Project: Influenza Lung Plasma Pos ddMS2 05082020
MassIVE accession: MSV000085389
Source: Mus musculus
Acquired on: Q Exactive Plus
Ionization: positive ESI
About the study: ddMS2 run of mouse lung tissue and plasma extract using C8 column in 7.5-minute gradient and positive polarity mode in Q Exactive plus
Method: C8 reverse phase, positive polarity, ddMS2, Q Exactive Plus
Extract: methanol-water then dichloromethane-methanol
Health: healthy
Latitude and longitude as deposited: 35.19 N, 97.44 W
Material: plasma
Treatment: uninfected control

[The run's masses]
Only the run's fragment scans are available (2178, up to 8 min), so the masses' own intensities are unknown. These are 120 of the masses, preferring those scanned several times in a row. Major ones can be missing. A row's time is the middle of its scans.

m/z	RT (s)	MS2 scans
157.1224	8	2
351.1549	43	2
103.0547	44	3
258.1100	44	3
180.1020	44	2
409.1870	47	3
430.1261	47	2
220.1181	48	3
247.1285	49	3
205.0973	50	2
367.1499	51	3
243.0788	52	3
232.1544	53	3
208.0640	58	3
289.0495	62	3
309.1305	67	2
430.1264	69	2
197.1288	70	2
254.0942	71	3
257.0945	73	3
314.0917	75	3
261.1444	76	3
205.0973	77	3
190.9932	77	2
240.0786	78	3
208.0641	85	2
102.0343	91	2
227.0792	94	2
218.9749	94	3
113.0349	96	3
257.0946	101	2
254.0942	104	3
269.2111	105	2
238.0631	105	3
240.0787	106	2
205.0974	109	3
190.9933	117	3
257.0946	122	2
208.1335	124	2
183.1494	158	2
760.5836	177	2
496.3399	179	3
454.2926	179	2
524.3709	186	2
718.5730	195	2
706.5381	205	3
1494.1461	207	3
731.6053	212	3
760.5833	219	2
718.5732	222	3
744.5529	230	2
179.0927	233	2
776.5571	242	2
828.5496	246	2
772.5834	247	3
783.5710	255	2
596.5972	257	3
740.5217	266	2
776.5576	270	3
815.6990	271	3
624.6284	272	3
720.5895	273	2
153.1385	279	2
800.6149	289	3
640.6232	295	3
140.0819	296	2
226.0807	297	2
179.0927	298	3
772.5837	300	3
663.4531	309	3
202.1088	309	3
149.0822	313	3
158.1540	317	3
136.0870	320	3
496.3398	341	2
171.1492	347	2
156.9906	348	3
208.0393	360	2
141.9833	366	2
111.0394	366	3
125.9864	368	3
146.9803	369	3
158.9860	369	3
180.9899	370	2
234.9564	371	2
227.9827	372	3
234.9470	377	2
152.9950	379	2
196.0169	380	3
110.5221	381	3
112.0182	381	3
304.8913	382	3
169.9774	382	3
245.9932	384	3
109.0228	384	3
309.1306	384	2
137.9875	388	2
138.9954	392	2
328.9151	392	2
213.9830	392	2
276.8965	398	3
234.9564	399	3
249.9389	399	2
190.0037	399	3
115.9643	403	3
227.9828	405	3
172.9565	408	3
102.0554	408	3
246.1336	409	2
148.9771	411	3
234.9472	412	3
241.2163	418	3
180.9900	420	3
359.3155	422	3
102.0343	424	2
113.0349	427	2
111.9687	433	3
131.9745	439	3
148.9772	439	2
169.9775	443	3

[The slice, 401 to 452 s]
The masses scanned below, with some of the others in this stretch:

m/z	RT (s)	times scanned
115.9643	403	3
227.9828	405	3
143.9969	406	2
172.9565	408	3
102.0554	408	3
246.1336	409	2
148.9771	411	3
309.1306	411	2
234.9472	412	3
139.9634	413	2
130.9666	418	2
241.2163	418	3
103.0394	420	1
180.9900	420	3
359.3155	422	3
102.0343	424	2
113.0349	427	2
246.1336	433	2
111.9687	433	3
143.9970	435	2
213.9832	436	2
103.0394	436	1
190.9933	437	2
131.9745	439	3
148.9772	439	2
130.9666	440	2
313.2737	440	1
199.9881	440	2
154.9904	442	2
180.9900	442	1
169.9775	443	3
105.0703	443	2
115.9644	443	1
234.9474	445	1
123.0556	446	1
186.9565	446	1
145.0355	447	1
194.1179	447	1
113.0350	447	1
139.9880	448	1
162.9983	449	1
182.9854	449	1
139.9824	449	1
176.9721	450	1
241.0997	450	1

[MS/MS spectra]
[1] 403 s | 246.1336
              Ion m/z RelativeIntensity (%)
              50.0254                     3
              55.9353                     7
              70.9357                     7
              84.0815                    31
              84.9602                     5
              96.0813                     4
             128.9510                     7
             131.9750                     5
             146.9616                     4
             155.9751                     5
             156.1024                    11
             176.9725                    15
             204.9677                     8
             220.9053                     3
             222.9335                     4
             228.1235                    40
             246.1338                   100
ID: Composition C11H20NO5+; not identified further. Estimated probability 0.91.
Peak formulas, by exact mass: 84.0815: C5H10N+; 96.0813: C6H10N+; 156.1024: C8H14NO2+; 228.1235: C11H18NO4+; 246.1338: C11H20NO5+ (precursor)

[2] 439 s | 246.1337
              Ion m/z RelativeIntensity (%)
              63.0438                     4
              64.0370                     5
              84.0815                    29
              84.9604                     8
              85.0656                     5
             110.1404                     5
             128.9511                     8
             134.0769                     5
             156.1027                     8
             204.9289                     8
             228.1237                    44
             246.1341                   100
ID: Composition C11H20NO5+; not identified further. Estimated probability 0.98.
Peak formulas, by exact mass: 63.0438: C2H7O2+; 84.0815: C5H10N+; 85.0656: C5H9O+; 156.1027: C8H14NO2+; 228.1237: C11H18NO4+; 246.1341: C11H20NO5+ (precursor)

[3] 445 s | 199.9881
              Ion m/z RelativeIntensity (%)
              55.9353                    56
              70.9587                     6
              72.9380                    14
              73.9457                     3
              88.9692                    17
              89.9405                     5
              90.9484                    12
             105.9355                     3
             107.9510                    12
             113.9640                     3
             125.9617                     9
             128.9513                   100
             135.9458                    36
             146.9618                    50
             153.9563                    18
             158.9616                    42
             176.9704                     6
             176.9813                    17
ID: Reads as inorganic or metal-containing ion. Estimated probability 0.80.

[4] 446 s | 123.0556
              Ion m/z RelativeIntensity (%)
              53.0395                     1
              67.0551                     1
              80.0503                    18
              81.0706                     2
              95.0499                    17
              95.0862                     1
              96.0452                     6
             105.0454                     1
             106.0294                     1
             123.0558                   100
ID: [M+H]+ of C6H6N2O; a weak lead is Nicotinamide, NC(=O)c1cccnc1 or something close to it. Estimated probability 0.67. Likely class: Pyridines and derivatives.
Peak formulas, by exact mass: 53.0395: C4H5+; 67.0551: C5H7+; 80.0503: C5H6N+; 96.0452: C5H6NO+; 106.0294: C6H4NO+; 123.0558: C6H7N2O+ (precursor)
Ranked candidates for C6H6N2O [M+H]+: Nicotinamide, NC(=O)c1cccnc1 (42%); other (58%)

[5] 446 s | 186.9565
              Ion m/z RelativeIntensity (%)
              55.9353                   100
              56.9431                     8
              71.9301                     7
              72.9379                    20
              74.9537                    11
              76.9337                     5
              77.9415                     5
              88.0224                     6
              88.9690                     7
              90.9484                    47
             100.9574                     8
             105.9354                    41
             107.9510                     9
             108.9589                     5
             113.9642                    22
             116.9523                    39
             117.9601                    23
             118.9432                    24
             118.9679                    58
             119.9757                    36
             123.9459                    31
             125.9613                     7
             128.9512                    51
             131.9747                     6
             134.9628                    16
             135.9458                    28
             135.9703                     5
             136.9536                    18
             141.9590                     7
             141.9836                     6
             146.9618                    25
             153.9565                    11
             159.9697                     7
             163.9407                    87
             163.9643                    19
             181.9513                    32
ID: Reads as inorganic or metal-containing ion. Estimated probability 0.80.

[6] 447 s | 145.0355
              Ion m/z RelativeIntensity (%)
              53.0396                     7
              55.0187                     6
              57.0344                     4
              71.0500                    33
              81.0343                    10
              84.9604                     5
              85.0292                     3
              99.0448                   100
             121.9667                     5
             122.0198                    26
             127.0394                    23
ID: No confident match or formula.

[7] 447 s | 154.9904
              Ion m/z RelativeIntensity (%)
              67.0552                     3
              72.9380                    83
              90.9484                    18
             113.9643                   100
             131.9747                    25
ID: Reads as inorganic or metal-containing ion. Estimated probability 0.80.

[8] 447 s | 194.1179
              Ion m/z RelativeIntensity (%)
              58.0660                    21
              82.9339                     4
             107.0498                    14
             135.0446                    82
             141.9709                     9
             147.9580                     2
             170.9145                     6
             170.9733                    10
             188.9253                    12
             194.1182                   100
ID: Tentatively (4-carboxyphenyl)methyl-trimethylazanium, C[N+](C)(C)Cc1ccc(C(=O)O)cc1 (C11H16NO2, [M]+). A better scan would help confirm this. Estimated probability 0.62.
Peak formulas, by exact mass: 58.0660: C3H8N+; 107.0498: C7H7O+; 135.0446: C8H7O2+; 194.1182: C11H16NO2+ (precursor)
Ranked candidates for C11H16NO2 [M]+: (4-carboxyphenyl)methyl-trimethylazanium, C[N+](C)(C)Cc1ccc(C(=O)O)cc1 (62%); (3-carboxyphenyl)methyl-trimethylazanium, C[N+](C)(C)Cc1cccc(C(=O)O)c1 (3%); other (35%)

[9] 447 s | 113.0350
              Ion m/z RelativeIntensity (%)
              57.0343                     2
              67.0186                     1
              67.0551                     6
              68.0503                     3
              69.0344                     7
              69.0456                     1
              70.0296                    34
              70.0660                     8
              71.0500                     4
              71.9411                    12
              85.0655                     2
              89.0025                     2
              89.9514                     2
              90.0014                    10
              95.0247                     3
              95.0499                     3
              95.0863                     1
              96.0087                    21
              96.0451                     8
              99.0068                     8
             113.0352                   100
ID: [M+H]+ of C4H4N2O2, probably Uracil, O=c1cc[nH]c(=O)[nH]1.

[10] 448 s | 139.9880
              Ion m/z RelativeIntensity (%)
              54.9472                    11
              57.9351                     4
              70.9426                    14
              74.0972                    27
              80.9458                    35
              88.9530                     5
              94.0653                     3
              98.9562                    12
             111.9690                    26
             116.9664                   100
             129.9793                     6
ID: Reads as inorganic or metal-containing ion. Estimated probability 0.80.

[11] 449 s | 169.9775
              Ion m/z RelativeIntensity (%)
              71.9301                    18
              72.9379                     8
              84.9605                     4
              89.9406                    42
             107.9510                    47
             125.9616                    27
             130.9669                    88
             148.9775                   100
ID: Reads as inorganic or metal-containing ion. Estimated probability 0.80.

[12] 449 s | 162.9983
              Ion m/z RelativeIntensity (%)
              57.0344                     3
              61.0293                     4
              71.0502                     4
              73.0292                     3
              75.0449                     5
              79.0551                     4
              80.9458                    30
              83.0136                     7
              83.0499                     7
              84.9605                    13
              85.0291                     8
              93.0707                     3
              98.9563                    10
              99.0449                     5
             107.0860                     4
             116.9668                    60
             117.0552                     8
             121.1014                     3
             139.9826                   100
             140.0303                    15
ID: Reads as inorganic or metal-containing ion. A better scan would help confirm this. Estimated probability 0.78.

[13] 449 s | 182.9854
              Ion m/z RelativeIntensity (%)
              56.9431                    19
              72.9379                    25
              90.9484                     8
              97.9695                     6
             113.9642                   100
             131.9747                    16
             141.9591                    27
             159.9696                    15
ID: Reads as inorganic or metal-containing ion. Estimated probability 0.80.

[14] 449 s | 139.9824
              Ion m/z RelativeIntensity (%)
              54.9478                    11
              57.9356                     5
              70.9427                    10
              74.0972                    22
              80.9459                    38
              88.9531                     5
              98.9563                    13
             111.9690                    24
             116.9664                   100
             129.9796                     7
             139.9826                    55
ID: Reads as inorganic or metal-containing ion. Estimated probability 0.80.

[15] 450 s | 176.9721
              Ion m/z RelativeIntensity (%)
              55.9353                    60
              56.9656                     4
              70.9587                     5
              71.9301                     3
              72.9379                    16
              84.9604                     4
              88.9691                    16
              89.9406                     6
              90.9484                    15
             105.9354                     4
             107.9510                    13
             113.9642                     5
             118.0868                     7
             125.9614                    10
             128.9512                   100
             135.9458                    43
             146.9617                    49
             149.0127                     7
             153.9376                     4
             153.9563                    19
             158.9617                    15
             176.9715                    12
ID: Reads as inorganic or metal-containing ion. Estimated probability 0.80.

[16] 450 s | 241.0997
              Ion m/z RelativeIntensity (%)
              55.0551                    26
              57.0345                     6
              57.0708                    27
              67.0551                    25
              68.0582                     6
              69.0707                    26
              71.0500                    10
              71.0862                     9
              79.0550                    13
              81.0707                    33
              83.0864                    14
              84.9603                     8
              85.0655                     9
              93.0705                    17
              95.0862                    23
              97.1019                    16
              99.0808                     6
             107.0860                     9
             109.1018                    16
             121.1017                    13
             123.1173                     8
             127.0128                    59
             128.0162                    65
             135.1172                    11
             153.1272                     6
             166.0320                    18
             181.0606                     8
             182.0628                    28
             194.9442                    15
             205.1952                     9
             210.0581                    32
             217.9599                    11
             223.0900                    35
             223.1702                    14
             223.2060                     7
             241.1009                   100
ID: Losses from the precursor: H2O to 223.0900, CH5N to 210.0581. Fragments with one fitting formula: 135.1172 C10H15+, 123.1173 C9H15+, 121.1017 C9H13+, 109.1018 C8H13+, 107.0860 C8H11+, 99.0808 C6H11O+, 97.1019 C7H13+, 95.0862 C7H11+, 93.0705 C7H9+, 85.0655 C5H9O+, 83.0864 C6H11+, 81.0707 C6H9+, 79.0550 C6H7+, 71.0862 C5H11+, 71.0500 C4H7O+, 69.0707 C5H9+, 67.0551 C5H7+, 57.0708 C4H9+, 57.0345 C3H5O+, 55.0551 C4H7+.

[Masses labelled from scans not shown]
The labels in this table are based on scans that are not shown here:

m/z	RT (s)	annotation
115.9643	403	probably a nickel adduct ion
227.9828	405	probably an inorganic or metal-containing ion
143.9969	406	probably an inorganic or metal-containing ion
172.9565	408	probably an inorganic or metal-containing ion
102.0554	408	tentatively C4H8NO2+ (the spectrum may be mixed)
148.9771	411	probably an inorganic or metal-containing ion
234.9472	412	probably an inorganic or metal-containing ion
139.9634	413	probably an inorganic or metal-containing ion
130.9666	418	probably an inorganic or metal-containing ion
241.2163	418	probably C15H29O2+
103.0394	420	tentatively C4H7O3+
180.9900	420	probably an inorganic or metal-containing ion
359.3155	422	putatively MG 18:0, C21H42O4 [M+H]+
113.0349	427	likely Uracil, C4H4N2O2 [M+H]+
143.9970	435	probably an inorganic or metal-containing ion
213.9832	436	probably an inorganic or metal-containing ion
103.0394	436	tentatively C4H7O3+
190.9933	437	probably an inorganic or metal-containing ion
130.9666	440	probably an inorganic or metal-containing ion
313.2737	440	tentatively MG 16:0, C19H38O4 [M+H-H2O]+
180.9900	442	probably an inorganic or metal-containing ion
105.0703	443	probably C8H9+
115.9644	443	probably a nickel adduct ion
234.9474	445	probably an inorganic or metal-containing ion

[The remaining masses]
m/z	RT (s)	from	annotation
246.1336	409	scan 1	C11H20NO5+
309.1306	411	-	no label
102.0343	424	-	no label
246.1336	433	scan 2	C11H20NO5+
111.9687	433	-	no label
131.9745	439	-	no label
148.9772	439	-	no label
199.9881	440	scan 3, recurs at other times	probably an inorganic or metal-containing ion (perhaps background, or a peak's tail)
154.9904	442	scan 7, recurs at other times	probably an inorganic or metal-containing ion (perhaps background, or a peak's tail)
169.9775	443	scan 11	probably an inorganic or metal-containing ion
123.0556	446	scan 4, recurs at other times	tentatively Nicotinamide or an isomer, C6H6N2O [M+H]+ (perhaps background, or a peak's tail)
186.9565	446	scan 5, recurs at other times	probably an inorganic or metal-containing ion (perhaps background, or a peak's tail)
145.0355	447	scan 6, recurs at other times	no label (perhaps background, or a peak's tail)
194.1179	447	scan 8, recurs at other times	tentatively (4-carboxyphenyl)methyl-trimethylazanium, C11H16NO2 [M]+, usually a lab contaminant (perhaps background, or a peak's tail)
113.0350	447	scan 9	likely Uracil, C4H4N2O2 [M+H]+
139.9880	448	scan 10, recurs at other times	probably an inorganic or metal-containing ion (perhaps background, or a peak's tail)
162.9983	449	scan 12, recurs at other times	probably an inorganic or metal-containing ion (perhaps background, or a peak's tail)
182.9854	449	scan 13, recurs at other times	probably an inorganic or metal-containing ion (perhaps background, or a peak's tail)
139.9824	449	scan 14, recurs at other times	probably an inorganic or metal-containing ion (perhaps background, or a peak's tail)
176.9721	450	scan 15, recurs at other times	probably an inorganic or metal-containing ion (perhaps background, or a peak's tail)
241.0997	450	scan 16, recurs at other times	no label (perhaps background, or a peak's tail)